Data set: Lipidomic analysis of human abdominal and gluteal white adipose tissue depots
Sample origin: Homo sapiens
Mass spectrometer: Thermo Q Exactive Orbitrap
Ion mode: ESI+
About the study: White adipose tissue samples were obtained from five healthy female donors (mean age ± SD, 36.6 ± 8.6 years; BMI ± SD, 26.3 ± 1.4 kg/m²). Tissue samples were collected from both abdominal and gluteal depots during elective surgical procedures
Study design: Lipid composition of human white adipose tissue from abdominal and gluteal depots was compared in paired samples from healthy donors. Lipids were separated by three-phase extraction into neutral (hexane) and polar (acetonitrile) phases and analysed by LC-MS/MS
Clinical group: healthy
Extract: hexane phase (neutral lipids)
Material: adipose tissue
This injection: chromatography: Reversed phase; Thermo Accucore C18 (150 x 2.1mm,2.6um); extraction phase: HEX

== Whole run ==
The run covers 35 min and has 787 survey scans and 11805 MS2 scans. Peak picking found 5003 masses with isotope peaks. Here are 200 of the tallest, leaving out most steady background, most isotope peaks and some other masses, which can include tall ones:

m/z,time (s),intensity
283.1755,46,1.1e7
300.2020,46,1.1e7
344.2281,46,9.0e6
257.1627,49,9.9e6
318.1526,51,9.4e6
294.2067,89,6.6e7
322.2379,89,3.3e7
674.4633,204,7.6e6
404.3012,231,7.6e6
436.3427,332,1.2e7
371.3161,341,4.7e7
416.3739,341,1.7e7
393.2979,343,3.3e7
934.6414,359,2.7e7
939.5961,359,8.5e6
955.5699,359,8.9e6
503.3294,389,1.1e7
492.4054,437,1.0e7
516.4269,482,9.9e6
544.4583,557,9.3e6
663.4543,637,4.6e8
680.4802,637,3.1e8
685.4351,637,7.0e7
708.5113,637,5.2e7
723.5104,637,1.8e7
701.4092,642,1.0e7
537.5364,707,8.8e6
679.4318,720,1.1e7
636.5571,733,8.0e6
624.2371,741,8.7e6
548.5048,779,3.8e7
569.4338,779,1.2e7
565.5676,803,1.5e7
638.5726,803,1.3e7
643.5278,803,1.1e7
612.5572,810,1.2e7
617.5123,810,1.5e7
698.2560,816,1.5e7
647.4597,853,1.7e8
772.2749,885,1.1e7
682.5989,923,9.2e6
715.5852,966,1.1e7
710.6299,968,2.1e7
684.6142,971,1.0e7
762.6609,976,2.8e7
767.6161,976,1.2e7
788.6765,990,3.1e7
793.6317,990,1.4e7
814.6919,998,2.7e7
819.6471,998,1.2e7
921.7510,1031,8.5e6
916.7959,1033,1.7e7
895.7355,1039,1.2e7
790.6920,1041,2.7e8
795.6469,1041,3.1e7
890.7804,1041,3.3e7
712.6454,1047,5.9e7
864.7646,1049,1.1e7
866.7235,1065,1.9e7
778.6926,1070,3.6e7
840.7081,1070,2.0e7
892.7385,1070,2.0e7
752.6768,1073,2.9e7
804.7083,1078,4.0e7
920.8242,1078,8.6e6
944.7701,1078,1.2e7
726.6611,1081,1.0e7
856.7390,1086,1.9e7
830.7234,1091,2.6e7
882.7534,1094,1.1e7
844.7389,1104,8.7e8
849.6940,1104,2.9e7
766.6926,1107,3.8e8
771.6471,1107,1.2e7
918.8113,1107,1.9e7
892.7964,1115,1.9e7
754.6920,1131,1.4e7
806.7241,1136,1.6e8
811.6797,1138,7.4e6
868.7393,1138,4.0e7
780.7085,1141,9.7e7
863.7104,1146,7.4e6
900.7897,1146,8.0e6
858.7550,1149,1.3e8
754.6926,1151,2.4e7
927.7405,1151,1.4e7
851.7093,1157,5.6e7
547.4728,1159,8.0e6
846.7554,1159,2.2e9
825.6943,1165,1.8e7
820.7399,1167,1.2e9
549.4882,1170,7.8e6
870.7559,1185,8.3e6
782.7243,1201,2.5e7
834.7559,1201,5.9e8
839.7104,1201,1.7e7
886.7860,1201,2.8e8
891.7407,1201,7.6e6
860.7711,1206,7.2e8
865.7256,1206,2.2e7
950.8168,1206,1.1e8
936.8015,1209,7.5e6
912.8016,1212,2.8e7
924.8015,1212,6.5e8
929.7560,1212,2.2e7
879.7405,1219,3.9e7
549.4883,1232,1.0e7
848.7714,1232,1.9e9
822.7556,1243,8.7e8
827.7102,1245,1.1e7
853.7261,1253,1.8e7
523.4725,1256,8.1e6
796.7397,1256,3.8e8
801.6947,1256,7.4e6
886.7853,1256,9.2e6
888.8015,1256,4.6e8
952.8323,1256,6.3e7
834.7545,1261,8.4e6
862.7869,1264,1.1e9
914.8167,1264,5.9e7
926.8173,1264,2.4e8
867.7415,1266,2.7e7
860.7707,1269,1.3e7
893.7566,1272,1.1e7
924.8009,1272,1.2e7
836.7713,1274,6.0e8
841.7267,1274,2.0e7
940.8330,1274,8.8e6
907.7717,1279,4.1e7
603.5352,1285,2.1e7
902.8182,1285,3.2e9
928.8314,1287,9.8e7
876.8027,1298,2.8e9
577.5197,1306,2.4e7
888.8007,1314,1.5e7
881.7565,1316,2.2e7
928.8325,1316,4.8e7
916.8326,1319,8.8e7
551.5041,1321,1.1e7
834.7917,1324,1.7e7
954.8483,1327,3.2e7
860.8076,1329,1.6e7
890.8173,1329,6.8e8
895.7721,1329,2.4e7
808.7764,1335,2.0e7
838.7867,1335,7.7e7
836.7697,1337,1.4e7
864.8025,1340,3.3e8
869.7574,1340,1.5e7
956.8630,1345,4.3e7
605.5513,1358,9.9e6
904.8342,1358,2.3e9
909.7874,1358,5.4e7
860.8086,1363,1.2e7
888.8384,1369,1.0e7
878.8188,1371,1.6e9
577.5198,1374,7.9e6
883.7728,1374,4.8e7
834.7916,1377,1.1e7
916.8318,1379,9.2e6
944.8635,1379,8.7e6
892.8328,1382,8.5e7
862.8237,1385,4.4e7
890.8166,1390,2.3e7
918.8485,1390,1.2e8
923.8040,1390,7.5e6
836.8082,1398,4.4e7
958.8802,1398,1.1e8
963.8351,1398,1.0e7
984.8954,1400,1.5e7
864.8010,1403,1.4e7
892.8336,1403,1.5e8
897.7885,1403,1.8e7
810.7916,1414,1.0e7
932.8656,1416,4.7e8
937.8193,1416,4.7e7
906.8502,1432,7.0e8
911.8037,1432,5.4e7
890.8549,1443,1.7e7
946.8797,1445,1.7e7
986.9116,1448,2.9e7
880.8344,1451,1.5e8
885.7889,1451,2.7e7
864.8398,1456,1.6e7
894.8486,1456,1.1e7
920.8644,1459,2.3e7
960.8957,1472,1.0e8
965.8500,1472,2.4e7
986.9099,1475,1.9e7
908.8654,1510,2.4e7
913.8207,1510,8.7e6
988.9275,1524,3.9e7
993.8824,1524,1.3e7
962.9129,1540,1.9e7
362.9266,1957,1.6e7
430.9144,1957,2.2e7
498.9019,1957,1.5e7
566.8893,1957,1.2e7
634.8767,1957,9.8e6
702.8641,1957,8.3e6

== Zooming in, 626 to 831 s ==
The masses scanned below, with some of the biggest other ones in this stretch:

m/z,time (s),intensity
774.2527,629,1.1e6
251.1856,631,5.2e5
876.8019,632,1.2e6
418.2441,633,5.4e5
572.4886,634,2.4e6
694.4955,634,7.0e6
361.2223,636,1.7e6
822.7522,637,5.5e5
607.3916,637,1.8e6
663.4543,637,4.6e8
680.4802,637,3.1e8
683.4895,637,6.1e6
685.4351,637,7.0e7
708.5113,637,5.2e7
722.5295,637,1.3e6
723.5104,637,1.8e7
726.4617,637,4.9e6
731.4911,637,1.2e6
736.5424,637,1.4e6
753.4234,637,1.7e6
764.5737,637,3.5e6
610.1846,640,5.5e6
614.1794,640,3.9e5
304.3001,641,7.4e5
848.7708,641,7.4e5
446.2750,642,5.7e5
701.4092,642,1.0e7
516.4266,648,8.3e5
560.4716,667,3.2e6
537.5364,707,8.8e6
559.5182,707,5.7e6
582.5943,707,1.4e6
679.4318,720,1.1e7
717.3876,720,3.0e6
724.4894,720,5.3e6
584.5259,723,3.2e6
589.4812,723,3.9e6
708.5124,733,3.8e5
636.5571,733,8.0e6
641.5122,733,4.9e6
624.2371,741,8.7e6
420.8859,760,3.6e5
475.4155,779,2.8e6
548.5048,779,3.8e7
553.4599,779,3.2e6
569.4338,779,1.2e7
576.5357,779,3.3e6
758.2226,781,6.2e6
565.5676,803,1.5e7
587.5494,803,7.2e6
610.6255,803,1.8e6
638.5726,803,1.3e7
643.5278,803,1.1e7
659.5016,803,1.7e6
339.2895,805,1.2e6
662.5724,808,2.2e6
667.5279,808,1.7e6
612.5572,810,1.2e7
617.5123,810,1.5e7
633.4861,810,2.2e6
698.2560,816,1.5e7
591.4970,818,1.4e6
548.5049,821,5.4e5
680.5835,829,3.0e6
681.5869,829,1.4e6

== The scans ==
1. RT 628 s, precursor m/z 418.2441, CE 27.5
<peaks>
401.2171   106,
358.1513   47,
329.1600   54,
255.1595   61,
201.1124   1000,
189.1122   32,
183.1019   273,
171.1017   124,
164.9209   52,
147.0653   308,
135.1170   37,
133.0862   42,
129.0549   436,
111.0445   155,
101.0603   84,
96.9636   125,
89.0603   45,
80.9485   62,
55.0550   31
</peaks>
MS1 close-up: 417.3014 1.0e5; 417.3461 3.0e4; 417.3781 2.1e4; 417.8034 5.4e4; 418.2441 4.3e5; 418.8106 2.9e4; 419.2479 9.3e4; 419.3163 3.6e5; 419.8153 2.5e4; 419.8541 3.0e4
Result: Ion formula C20H36NO8+; adduct and structure open.
Assigned peaks: m/z 89.0603 C4H9O2+; m/z 101.0603 C5H9O2+; m/z 111.0445 C6H7O2+; m/z 129.0549 C6H9O3+; m/z 133.0862 C6H13O3+; m/z 147.0653 C6H11O4+; m/z 171.1017 C9H15O3+; m/z 183.1019 C10H15O3+; m/z 201.1124 C10H17O4+; m/z 255.1595 C14H23O4+; m/z 329.1600 C16H25O7+ loss of C4H11NO

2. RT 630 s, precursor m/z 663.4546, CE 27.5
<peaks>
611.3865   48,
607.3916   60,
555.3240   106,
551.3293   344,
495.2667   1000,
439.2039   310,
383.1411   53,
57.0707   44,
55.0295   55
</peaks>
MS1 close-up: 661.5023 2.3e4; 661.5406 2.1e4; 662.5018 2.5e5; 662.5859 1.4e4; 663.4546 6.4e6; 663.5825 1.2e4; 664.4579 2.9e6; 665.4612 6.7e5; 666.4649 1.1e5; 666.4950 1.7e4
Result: [M+H]+, C42H63O4P, CC(C)(C)c1ccc(OP(=O)(Oc2ccc(C(C)(C)C)cc2C(C)(C)C)Oc2ccc(C(C)(C)C)cc2C(C)(C)C)c(C(C)(C)C)c1, Tris(2,4-di-tert-butylphenyl)phosphate [level 2]. (Organic acids and derivatives > Organic phosphoric acids and derivatives).
Assigned peaks: m/z 383.1411 C22H24O4P+; m/z 439.2039 C26H32O4P+; m/z 495.2667 C30H40O4P+; m/z 551.3293 C34H48O4P+; m/z 607.3916 C38H56O4P+ loss of C4H8

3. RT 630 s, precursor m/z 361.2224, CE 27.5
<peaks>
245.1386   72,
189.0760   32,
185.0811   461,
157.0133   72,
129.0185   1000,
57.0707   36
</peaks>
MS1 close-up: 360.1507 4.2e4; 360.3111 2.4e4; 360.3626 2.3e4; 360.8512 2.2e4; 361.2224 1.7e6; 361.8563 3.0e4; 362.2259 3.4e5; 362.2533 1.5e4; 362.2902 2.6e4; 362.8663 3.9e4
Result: Level 2: Tributyl citrate | C18H32O7 | [M+H]+ | CCCCOC(=O)CC(O)(CC(=O)OCCCC)C(=O)OCCCC. Class: Carboxylic acids and derivatives.
Assigned peaks: m/z 57.0707 C4H9+ (*CCCC); m/z 129.0185 C5H5O4+; m/z 157.0133 C6H5O5+; m/z 185.0811 C9H13O4+

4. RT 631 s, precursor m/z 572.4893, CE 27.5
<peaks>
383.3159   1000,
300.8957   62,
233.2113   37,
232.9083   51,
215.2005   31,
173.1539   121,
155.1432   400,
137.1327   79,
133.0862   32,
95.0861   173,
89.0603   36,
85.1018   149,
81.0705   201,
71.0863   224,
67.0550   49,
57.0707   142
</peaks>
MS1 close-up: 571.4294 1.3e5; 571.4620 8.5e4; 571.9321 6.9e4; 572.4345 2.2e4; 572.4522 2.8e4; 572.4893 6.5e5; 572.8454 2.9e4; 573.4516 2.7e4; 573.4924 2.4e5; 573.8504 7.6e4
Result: triacylglycerol; TG 30:0; C33H62O6; [M+NH4]+.
Assigned peaks: m/z 57.0707 C4H9+; m/z 67.0550 C5H7+; m/z 71.0863 C5H11+; m/z 81.0705 C6H9+; m/z 85.1018 C6H13+; m/z 95.0861 C7H11+; m/z 137.1327 C10H17+; m/z 155.1432 C10H19O+; m/z 173.1539 C10H21O2+; m/z 383.3159 C23H43O4+

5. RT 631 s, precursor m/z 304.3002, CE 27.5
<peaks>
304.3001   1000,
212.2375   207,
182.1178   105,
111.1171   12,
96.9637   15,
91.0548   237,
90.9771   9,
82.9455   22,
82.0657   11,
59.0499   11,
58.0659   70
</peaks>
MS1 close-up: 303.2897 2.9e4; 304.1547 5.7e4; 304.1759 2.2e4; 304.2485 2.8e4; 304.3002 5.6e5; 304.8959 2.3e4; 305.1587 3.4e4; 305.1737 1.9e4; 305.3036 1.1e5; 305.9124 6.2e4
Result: [M]+ of C21H38N: Benzododecinium, CCCCCCCCCCCC[N+](C)(C)Cc1ccccc1, or an isomer much like it. Class: Benzene and substituted derivatives.
Assigned peaks: m/z 58.0659 C3H8N+; m/z 82.0657 C5H8N+; m/z 91.0548 C7H7+; m/z 111.1171 C8H15+; m/z 212.2375 C14H30N+ loss of C7H8; m/z 304.3001 C21H38N+ (precursor)

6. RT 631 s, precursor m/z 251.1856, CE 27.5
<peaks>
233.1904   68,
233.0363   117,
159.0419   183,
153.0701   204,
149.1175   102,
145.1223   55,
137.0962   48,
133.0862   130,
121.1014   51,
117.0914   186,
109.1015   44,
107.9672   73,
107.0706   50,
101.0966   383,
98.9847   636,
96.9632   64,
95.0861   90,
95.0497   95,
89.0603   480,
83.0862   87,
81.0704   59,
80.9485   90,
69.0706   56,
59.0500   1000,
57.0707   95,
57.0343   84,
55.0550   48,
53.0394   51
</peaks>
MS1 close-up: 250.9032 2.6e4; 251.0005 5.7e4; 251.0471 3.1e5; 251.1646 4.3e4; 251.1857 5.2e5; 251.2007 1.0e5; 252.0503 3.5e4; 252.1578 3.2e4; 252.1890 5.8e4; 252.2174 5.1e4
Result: C12H27O5+; most likely C12H26O5 as [M+H]+. No structure assigned.
Assigned peaks: m/z 53.0394 C4H5+; m/z 55.0550 C4H7+; m/z 57.0343 C3H5O+; m/z 57.0707 C4H9+; m/z 59.0500 C3H7O+; m/z 69.0706 C5H9+; m/z 81.0704 C6H9+; m/z 83.0862 C6H11+; m/z 89.0603 C4H9O2+; m/z 95.0497 C6H7O+; m/z 95.0861 C7H11+; m/z 101.0966 C6H13O+; m/z 107.0706 C4H11O3+; m/z 109.1015 C8H13+; m/z 117.0914 C6H13O2+; m/z 133.0862 C6H13O3+; m/z 137.0962 C9H13O+; m/z 145.1223 C8H17O2+

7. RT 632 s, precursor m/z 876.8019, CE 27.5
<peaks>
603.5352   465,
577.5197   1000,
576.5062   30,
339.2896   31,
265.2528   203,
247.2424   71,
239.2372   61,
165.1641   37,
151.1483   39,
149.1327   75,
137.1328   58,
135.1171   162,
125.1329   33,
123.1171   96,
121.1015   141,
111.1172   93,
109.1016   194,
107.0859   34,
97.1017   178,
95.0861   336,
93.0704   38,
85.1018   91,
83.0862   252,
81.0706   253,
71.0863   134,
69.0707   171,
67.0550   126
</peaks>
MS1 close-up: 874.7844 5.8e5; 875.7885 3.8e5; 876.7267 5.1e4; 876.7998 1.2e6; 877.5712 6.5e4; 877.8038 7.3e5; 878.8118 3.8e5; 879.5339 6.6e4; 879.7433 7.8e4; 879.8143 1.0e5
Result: Lipid: TG 52:2 (C55H102O6, [M+NH4]+).
Assigned peaks: m/z 67.0550 C5H7+; m/z 69.0707 C5H9+; m/z 71.0863 C5H11+; m/z 81.0706 C6H9+; m/z 83.0862 C6H11+; m/z 85.1018 C6H13+; m/z 95.0861 C7H11+; m/z 97.1017 C7H13+; m/z 109.1016 C8H13+; m/z 111.1172 C8H15+; m/z 137.1328 C10H17+; m/z 239.2372 C16H31O+; m/z 247.2424 C18H31+; m/z 265.2528 C18H33O+; m/z 577.5197 C37H69O4+; m/z 603.5352 C39H71O4+

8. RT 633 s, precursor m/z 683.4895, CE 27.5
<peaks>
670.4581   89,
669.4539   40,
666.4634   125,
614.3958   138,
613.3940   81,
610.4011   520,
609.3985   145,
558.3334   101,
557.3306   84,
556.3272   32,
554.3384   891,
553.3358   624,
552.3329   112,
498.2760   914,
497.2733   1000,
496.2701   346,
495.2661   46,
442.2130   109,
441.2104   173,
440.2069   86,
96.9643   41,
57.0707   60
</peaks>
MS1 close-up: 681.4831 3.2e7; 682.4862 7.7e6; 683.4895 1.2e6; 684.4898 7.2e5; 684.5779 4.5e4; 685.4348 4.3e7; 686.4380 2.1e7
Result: Losses from the precursor: NH3 to 666.4634. Small ions: 57.0707 C4H9+.

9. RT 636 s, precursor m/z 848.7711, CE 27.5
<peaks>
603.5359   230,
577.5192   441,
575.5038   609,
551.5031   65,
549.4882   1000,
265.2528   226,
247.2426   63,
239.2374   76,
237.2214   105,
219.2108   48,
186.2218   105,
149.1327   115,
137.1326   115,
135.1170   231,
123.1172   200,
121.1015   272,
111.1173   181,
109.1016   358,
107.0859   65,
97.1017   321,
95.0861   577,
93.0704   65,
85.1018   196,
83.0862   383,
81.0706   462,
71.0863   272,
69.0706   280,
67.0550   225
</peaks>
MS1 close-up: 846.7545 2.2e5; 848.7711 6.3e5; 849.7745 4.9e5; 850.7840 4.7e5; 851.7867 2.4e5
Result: Lipid: TG 50:2 (C53H98O6, [M+NH4]+).
Assigned peaks: m/z 67.0550 C5H7+; m/z 69.0706 C5H9+; m/z 71.0863 C5H11+; m/z 81.0706 C6H9+; m/z 83.0862 C6H11+; m/z 85.1018 C6H13+; m/z 93.0704 C7H9+; m/z 95.0861 C7H11+; m/z 97.1017 C7H13+; m/z 107.0859 C8H11+; m/z 109.1016 C8H13+; m/z 111.1173 C8H15+; m/z 137.1326 C10H17+; m/z 186.2218 C12H28N+; m/z 219.2108 C16H27+; m/z 237.2214 C16H29O+; m/z 239.2374 C16H31O+; m/z 247.2426 C18H31+; m/z 265.2528 C18H33O+; m/z 549.4882 C35H65O4+; m/z 575.5038 C37H67O4+; m/z 577.5192 C37H69O4+; m/z 603.5359 C39H71O4+

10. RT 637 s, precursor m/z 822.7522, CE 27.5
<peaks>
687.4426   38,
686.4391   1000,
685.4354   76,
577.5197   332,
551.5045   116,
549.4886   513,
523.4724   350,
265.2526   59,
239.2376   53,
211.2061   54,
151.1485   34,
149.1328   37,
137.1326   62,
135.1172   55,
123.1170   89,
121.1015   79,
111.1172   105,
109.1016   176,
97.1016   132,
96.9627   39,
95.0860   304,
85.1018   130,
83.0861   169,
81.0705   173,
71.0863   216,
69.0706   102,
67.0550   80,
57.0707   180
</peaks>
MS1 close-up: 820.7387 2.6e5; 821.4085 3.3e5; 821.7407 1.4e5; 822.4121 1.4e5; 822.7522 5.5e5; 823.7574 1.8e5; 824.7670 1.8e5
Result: [M+NH4]+ of TG 48:1, C51H96O6 (rule-based lipid annotation).
Assigned peaks: m/z 57.0707 C4H9+; m/z 67.0550 C5H7+; m/z 69.0706 C5H9+; m/z 71.0863 C5H11+; m/z 81.0705 C6H9+; m/z 83.0861 C6H11+; m/z 85.1018 C6H13+; m/z 95.0860 C7H11+; m/z 97.1016 C7H13+; m/z 109.1016 C8H13+; m/z 111.1172 C8H15+; m/z 137.1326 C10H17+; m/z 211.2061 C14H27O+; m/z 239.2376 C16H31O+; m/z 523.4724 C33H63O4+; m/z 549.4886 C35H65O4+; m/z 551.5045 C35H67O4+; m/z 577.5197 C37H69O4+

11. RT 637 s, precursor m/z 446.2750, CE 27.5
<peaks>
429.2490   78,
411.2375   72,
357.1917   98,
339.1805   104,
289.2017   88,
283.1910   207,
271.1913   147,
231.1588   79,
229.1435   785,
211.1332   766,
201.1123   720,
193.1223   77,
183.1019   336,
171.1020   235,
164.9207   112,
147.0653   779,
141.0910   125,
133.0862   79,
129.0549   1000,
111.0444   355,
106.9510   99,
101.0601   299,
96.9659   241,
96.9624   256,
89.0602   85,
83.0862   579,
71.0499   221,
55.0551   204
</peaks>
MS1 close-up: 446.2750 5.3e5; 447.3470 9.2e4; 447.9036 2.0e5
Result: C22H40NO8+; most likely C22H36O8 as [M+NH4]+. No structure assigned.
Chance of each structure for C22H36O8 [M+NH4]+: 9% O=C1CCCCC(=O)OCCCCOC(=O)CCCCC(=O)OCCCCCCO1 (in silico); 4% CC1(C)COC(=O)CCCCC(=O)OCC(C)(C)COC(=O)CCCCC(=O)OC1; 3% O=C1CCCCCCC(=O)OCCCCOC(=O)CCCCC(=O)OCCCCO1 (in silico); 84% something else
Assigned peaks: m/z 55.0551 C4H7+; m/z 71.0499 C4H7O+; m/z 83.0862 C6H11+; m/z 89.0602 C4H9O2+; m/z 101.0601 C5H9O2+; m/z 111.0444 C6H7O2+; m/z 129.0549 C6H9O3+; m/z 133.0862 C6H13O3+; m/z 141.0910 C8H13O2+; m/z 147.0653 C6H11O4+; m/z 171.1020 C9H15O3+; m/z 183.1019 C10H15O3+; m/z 193.1223 C12H17O2+; m/z 201.1123 C10H17O4+; m/z 211.1332 C12H19O3+; m/z 229.1435 C12H21O4+; m/z 271.1913 C15H27O4+; m/z 283.1910 C16H27O4+; m/z 289.2017 C15H29O5+; m/z 357.1917 C18H29O7+ loss of C4H11NO; m/z 429.2490 C22H37O8+ loss of NH3

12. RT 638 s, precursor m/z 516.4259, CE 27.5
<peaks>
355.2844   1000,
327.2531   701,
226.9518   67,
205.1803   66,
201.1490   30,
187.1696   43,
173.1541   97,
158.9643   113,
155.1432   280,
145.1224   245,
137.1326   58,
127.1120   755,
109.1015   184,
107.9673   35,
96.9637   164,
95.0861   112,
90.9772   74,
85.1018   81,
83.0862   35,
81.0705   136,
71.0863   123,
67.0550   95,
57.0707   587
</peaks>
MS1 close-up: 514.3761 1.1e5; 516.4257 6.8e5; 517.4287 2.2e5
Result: C29H58NO6+; most likely C29H54O6 as [M+NH4]+. No structure assigned. Class: Glycerolipids.
Assigned peaks: m/z 57.0707 C4H9+; m/z 67.0550 C5H7+; m/z 71.0863 C5H11+; m/z 81.0705 C6H9+; m/z 85.1018 C6H13+; m/z 95.0861 C7H11+; m/z 109.1015 C8H13+; m/z 127.1120 C8H15O+; m/z 137.1326 C10H17+; m/z 145.1224 C8H17O2+; m/z 155.1432 C10H19O+; m/z 173.1541 C10H21O2+; m/z 187.1696 C11H23O2+; m/z 205.1803 C11H25O3+; m/z 327.2531 C19H35O4+; m/z 355.2844 C21H39O4+

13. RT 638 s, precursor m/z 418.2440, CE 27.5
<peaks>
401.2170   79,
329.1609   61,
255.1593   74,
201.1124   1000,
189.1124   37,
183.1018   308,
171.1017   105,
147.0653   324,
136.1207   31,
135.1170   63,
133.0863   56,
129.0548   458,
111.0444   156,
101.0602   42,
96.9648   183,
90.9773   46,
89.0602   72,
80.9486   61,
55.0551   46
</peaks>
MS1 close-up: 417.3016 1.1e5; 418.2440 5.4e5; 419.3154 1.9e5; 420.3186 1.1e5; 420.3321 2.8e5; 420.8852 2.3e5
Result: Ion formula C20H36NO8+; adduct and structure open.
Assigned peaks: m/z 55.0551 C4H7+; m/z 89.0602 C4H9O2+; m/z 101.0602 C5H9O2+; m/z 111.0444 C6H7O2+; m/z 129.0548 C6H9O3+; m/z 133.0863 C6H13O3+; m/z 147.0653 C6H11O4+; m/z 171.1017 C9H15O3+; m/z 183.1018 C10H15O3+; m/z 201.1124 C10H17O4+; m/z 255.1593 C14H23O4+; m/z 329.1609 C16H25O7+ loss of C4H11NO

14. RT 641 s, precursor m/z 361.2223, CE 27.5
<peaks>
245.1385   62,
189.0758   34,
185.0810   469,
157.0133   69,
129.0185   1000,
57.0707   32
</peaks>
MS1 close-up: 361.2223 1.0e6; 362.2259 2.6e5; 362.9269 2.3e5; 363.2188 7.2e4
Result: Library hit: Tributyl citrate; C18H32O7; [M+H]+; CCCCOC(=O)CC(O)(CC(=O)OCCCC)C(=O)OCCCC. (Organic acids and derivatives / Carboxylic acids and derivatives).
Assigned peaks: m/z 57.0707 C4H9+ (*CCCC); m/z 129.0185 C5H5O4+; m/z 157.0133 C6H5O5+; m/z 185.0810 C9H13O4+

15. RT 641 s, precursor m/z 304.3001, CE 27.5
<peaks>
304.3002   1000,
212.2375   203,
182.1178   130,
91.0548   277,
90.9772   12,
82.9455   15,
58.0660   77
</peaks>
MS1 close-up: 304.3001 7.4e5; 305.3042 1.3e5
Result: [M]+ of C21H38N: Benzododecinium, CCCCCCCCCCCC[N+](C)(C)Cc1ccccc1, or an isomer much like it. Class: Benzene and substituted derivatives.
Assigned peaks: m/z 58.0660 C3H8N+; m/z 91.0548 C7H7+; m/z 212.2375 C14H30N+ loss of C7H8; m/z 304.3002 C21H38N+ (precursor)

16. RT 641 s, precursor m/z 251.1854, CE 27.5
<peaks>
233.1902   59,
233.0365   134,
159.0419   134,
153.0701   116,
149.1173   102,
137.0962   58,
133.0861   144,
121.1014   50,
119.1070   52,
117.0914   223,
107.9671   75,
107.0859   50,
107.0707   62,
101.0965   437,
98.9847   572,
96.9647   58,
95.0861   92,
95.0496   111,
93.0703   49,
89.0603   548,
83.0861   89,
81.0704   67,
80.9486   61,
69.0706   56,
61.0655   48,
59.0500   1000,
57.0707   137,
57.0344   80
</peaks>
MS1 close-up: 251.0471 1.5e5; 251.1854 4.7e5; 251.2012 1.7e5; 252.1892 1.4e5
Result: C12H27O5+; most likely C12H26O5 as [M+H]+. No structure assigned.
Assigned peaks: m/z 57.0344 C3H5O+; m/z 57.0707 C4H9+; m/z 59.0500 C3H7O+; m/z 61.0655 C3H9O+; m/z 69.0706 C5H9+; m/z 81.0704 C6H9+; m/z 83.0861 C6H11+; m/z 89.0603 C4H9O2+; m/z 93.0703 C7H9+; m/z 95.0496 C6H7O+; m/z 95.0861 C7H11+; m/z 101.0965 C6H13O+; m/z 107.0707 C4H11O3+; m/z 107.0859 C8H11+; m/z 117.0914 C6H13O2+; m/z 119.1070 C6H15O2+; m/z 133.0861 C6H13O3+; m/z 137.0962 C9H13O+

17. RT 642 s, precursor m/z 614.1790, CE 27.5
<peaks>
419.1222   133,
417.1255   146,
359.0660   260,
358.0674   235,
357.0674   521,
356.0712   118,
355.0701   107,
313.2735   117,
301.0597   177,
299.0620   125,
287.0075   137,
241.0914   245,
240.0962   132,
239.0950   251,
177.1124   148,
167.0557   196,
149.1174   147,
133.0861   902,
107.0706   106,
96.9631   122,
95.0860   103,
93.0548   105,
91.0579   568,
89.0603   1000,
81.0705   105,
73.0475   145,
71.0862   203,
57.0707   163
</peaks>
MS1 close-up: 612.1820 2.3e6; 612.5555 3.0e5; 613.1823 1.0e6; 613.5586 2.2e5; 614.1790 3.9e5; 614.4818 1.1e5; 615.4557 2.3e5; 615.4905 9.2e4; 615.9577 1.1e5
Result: Small ions: 133.0861 C6H13O3+, 107.0706 C4H11O3+, 95.0860 C7H11+, 93.0548 C3H9O3+, 89.0603 C4H9O2+, 81.0705 C6H9+, 71.0862 C5H11+, 57.0707 C4H9+. Possible markers: 133.0861 (polyethylene glycol unit), 89.0603 (polyethylene glycol unit).

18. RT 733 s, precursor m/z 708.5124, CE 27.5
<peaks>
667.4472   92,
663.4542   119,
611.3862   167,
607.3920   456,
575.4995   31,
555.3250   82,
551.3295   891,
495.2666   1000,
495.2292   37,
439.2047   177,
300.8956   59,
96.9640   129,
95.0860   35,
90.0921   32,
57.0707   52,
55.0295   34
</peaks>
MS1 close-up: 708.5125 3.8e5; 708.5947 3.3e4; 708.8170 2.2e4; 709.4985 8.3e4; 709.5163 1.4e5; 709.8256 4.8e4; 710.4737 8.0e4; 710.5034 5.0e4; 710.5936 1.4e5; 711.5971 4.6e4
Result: Formula candidates: C44H71NO4P+ 0.18. Small ions: 57.0707 C4H9+.

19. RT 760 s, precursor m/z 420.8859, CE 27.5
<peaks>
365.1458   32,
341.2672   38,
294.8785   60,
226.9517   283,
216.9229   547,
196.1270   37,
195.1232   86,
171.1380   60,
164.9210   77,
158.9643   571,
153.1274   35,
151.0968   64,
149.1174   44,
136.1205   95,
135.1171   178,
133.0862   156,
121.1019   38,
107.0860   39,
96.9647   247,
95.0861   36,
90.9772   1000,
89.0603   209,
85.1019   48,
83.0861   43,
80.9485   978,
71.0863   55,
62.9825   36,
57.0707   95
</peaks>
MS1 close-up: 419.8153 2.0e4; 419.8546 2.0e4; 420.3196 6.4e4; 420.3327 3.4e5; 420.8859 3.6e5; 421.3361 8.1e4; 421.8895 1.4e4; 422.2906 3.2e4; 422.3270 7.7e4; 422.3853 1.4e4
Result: Likely inorganic or metal-containing ion.

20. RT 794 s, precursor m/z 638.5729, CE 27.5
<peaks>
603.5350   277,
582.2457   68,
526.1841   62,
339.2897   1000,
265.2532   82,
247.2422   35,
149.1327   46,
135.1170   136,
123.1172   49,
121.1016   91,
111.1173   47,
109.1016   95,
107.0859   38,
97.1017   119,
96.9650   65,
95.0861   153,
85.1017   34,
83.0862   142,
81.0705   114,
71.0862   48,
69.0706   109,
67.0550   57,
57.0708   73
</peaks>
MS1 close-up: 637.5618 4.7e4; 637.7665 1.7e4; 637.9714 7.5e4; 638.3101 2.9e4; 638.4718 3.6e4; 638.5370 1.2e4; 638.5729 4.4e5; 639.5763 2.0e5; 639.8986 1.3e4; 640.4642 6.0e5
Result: diacylglycerol; DG 18:1_18:1; C39H72O5; [M+NH4]+.
Assigned peaks: m/z 57.0708 C4H9+; m/z 67.0550 C5H7+; m/z 69.0706 C5H9+; m/z 71.0862 C5H11+; m/z 81.0705 C6H9+; m/z 83.0862 C6H11+; m/z 95.0861 C7H11+; m/z 97.1017 C7H13+; m/z 109.1016 C8H13+; m/z 111.1173 C8H15+; m/z 265.2532 C18H33O+; m/z 339.2897 C21H39O3+; m/z 603.5350 C39H71O4+ loss of H2O + NH3

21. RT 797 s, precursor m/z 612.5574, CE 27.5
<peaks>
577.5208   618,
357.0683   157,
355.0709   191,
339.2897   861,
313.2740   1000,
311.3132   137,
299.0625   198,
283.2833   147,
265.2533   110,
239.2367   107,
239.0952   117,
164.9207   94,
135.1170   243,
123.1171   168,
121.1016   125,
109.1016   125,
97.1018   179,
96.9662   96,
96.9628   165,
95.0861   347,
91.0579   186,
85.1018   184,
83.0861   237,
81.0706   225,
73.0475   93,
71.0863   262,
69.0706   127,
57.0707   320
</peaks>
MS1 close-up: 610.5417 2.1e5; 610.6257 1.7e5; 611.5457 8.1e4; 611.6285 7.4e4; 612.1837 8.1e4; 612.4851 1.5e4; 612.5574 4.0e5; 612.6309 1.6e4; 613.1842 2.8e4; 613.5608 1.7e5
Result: The fragments point to diacylglycerol: DG 16:0_18:1, C37H70O5, [M+NH4]+.
Assigned peaks: m/z 57.0707 C4H9+; m/z 69.0706 C5H9+; m/z 71.0863 C5H11+; m/z 81.0706 C6H9+; m/z 83.0861 C6H11+; m/z 85.1018 C6H13+; m/z 95.0861 C7H11+; m/z 97.1018 C7H13+; m/z 109.1016 C8H13+; m/z 265.2533 C18H33O+; m/z 313.2740 C19H37O3+; m/z 339.2897 C21H39O3+; m/z 577.5208 C37H69O4+ loss of H2O + NH3

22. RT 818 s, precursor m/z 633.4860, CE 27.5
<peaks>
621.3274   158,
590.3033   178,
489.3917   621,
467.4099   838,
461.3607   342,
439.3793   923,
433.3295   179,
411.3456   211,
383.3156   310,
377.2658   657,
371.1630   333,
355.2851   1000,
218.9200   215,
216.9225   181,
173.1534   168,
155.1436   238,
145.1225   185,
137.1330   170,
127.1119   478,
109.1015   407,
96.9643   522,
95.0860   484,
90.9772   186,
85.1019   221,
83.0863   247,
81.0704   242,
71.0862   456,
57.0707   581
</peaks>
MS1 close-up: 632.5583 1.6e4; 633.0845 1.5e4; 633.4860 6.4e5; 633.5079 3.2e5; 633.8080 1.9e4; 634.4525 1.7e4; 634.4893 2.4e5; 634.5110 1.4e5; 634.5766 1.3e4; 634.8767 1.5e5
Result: This mass peaks at the same time as that of scan 21, and the two masses fit one molecule, C37H70O5, as [M+NH4]+ there and [M+K]+ here. The ion is then C37H70KO5+.
Assigned peaks: m/z 57.0707 C4H9+; m/z 71.0862 C5H11+; m/z 81.0704 C6H9+; m/z 83.0863 C6H11+; m/z 85.1019 C6H13+; m/z 95.0860 C7H11+; m/z 109.1015 C8H13+; m/z 127.1119 C8H15O+; m/z 137.1330 C10H17+; m/z 145.1225 C8H17O2+; m/z 155.1436 C10H19O+; m/z 173.1534 C10H21O2+; m/z 355.2851 C21H39O4+; m/z 439.3793 C27H51O4+; m/z 467.4099 C29H55O4+

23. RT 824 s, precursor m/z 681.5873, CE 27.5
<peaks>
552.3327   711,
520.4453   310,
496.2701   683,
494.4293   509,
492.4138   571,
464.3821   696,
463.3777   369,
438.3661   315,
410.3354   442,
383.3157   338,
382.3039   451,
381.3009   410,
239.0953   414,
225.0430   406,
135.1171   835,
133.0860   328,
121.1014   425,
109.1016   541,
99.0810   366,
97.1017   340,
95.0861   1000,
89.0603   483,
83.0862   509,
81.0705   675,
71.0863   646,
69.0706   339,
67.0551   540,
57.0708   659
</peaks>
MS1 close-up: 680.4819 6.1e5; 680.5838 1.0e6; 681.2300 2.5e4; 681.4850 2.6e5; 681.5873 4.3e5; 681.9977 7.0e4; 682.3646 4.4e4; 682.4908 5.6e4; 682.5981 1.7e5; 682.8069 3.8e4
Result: Ion formula probably C41H78NO6+.

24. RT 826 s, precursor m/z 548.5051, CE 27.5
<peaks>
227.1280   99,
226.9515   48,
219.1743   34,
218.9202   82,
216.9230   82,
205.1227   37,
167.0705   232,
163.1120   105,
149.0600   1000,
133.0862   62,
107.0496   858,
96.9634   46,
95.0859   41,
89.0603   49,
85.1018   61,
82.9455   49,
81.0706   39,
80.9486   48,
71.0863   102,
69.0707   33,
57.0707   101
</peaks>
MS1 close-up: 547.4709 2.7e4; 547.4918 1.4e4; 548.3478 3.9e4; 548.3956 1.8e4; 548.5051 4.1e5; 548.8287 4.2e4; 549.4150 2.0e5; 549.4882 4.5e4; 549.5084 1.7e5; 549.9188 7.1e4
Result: [M+NH4]+ of C35H62O3; probably Irganox 1076, CCCCCCCCCCCCCCCCCCOC(=O)CCc1cc(C(C)(C)C)c(O)c(C(C)(C)C)c1 or a near isomer. Class: Fatty Acyls.
Assigned peaks: m/z 57.0707 C4H9+; m/z 71.0863 C5H11+; m/z 85.1018 C6H13+; m/z 95.0859 C7H11+; m/z 107.0496 C7H7O+; m/z 149.0600 C9H9O2+; m/z 163.1120 C11H15O+; m/z 167.0705 C9H11O3+

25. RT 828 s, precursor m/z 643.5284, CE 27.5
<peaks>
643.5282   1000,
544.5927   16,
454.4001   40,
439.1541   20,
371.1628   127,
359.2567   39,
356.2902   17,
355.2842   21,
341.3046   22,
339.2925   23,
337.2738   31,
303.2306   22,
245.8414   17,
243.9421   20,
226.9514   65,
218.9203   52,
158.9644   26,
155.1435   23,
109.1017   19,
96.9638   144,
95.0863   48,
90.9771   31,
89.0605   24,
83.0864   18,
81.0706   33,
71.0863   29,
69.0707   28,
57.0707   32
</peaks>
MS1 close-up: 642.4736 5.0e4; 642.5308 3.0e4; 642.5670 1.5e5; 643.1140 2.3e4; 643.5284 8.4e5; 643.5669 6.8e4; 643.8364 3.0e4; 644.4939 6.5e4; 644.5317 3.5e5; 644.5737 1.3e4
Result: This mass peaks at the same time as that of scan 20, and together they fit one molecule, C39H72O5, as [M+NH4]+ there and [M+Na]+ here. So this ion is probably C39H72NaO5+.

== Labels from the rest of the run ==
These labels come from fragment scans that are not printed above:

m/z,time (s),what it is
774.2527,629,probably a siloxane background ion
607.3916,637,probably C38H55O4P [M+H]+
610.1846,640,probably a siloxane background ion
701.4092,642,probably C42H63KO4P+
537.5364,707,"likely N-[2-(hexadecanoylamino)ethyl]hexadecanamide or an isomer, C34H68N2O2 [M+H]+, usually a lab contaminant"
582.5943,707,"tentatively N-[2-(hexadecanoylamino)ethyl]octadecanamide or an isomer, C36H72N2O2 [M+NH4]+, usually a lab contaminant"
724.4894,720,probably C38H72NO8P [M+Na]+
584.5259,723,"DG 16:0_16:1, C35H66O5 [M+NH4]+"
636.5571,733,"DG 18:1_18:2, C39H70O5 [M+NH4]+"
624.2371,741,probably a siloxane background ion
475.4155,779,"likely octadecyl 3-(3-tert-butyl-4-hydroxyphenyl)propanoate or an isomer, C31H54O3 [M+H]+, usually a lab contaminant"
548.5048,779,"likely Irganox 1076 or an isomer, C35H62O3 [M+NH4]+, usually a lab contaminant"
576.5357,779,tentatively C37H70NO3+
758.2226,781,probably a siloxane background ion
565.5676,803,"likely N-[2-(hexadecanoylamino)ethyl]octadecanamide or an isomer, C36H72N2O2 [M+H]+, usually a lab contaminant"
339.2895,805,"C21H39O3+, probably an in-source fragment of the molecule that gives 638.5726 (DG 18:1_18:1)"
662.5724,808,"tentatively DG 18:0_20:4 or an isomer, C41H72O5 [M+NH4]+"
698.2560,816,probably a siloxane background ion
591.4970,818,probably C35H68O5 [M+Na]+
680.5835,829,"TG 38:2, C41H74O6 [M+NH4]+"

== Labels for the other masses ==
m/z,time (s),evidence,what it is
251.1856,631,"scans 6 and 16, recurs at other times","probably C12H26O5 [M+H]+ (perhaps background, or a peak's tail)"
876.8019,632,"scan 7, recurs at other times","TG 52:2, C55H102O6 [M+NH4]+ (perhaps background, or a peak's tail)"
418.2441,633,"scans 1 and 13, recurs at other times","C20H36NO8+ (perhaps background, or a peak's tail)"
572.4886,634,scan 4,"TG 30:0, C33H62O6 [M+NH4]+"
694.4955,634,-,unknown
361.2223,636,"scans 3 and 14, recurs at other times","putatively Tributyl citrate, C18H32O7 [M+H]+, usually a lab contaminant (perhaps background, or a peak's tail)"
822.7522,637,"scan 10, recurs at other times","TG 48:1, C51H96O6 [M+NH4]+ (perhaps background, or a peak's tail)"
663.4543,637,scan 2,"putatively Tris(2,4-di-tert-butylphenyl)phosphate, C42H63O4P [M+H]+, usually a lab contaminant"
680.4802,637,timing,"probably [M+NH4]+ of the molecule that gives 663.4543 (putatively Tris(2,4-di-tert-butylphenyl)phosphate), usually a lab contaminant"
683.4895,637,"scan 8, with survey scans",probably an isotope peak of 680.4802
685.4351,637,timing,"probably [M+Na]+ of the molecule that gives 663.4543 (putatively Tris(2,4-di-tert-butylphenyl)phosphate), usually a lab contaminant"
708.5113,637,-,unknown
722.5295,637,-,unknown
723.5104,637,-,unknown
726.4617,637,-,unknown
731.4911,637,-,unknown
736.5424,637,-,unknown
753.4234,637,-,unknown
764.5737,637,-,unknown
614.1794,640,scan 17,unknown
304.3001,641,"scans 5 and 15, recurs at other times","Benzododecinium or an isomer, C21H38N [M]+, usually a lab contaminant (perhaps background, or a peak's tail)"
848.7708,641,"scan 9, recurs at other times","TG 50:2, C53H98O6 [M+NH4]+ (perhaps background, or a peak's tail)"
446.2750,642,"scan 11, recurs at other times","probably C22H36O8 [M+NH4]+ (perhaps background, or a peak's tail)"
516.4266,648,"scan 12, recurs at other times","probably C29H54O6 [M+NH4]+ (perhaps background, or a peak's tail)"
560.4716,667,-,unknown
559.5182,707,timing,"probably [M+Na]+ of the molecule that gives 537.5364 (likely N-[2-(hexadecanoylamino)ethyl]hexadecanamide or an isomer), usually a lab contaminant"
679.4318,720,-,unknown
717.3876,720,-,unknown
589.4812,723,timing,probably [M+Na]+ of the molecule that gives 584.5259 (DG 16:0_16:1)
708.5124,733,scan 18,unknown
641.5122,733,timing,probably [M+Na]+ of the molecule that gives 636.5571 (DG 18:1_18:2)
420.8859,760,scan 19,probably an inorganic or metal-containing ion
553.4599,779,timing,"probably [M+Na]+ of the molecule that gives 548.5048 (likely Irganox 1076 or an isomer), usually a lab contaminant"
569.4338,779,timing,"probably [M+K]+ of the molecule that gives 548.5048 (likely Irganox 1076 or an isomer), usually a lab contaminant"
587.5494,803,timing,"probably [M+Na]+ of the molecule that gives 565.5676 (likely N-[2-(hexadecanoylamino)ethyl]octadecanamide or an isomer), usually a lab contaminant"
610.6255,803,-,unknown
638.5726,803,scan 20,"DG 18:1_18:1, C39H72O5 [M+NH4]+"
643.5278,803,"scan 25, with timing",probably [M+Na]+ of the molecule that gives 638.5726 (DG 18:1_18:1)
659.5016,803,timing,probably [M+K]+ of the molecule that gives 638.5726 (DG 18:1_18:1)
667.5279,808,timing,probably [M+Na]+ of the molecule that gives 662.5724 (tentatively DG 18:0_20:4 or an isomer)
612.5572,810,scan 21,"DG 16:0_18:1, C37H70O5 [M+NH4]+"
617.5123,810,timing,probably [M+Na]+ of the molecule that gives 612.5572 (DG 16:0_18:1)
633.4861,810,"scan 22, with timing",probably [M+K]+ of the molecule that gives 612.5572 (DG 16:0_18:1)
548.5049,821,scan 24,"likely Irganox 1076 or an isomer, C35H62O3 [M+NH4]+, usually a lab contaminant"
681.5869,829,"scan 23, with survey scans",probably an isotope peak of 680.5835

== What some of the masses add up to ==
- At 637 s, 3 masses probably come from one molecule, putatively Tris(2,4-di-tert-butylphenyl)phosphate (C42H63O4P), usually a lab contaminant: 663.4543 [M+H]+, 685.4351 [M+Na]+ and 680.4802 [M+NH4]+.
- At 707 s, 2 masses probably come from one molecule, likely N-[2-(hexadecanoylamino)ethyl]hexadecanamide or an isomer (C34H68N2O2), usually a lab contaminant: 537.5364 [M+H]+ and 559.5182 [M+Na]+.
- At 723 s, 2 masses probably come from one molecule, DG 16:0_16:1 (C35H66O5): 584.5259 [M+NH4]+ and 589.4812 [M+Na]+.
- At 733 s, 2 masses probably come from one molecule, DG 18:1_18:2 (C39H70O5): 636.5571 [M+NH4]+ and 641.5122 [M+Na]+.
- At 779 s, 3 masses probably come from one molecule, likely Irganox 1076 or an isomer (C35H62O3), usually a lab contaminant: 548.5048 [M+NH4]+, 553.4599 [M+Na]+ and 569.4338 [M+K]+.
- At 803 s, 4 masses probably come from one molecule, DG 18:1_18:1 (C39H72O5): 638.5726 [M+NH4]+, 643.5278 [M+Na]+, 659.5016 [M+K]+ and 339.2895 fragment.
- At 803 s, 2 masses probably come from one molecule, likely N-[2-(hexadecanoylamino)ethyl]octadecanamide or an isomer (C36H72N2O2), usually a lab contaminant: 565.5676 [M+H]+ and 587.5494 [M+Na]+.
- At 808 s, 2 masses probably come from one molecule, tentatively DG 18:0_20:4 or an isomer (C41H72O5): 662.5724 [M+NH4]+ and 667.5279 [M+Na]+.
- At 810 s, 3 masses probably come from one molecule, DG 16:0_18:1 (C37H70O5): 612.5572 [M+NH4]+, 617.5123 [M+Na]+ and 633.4861 [M+K]+.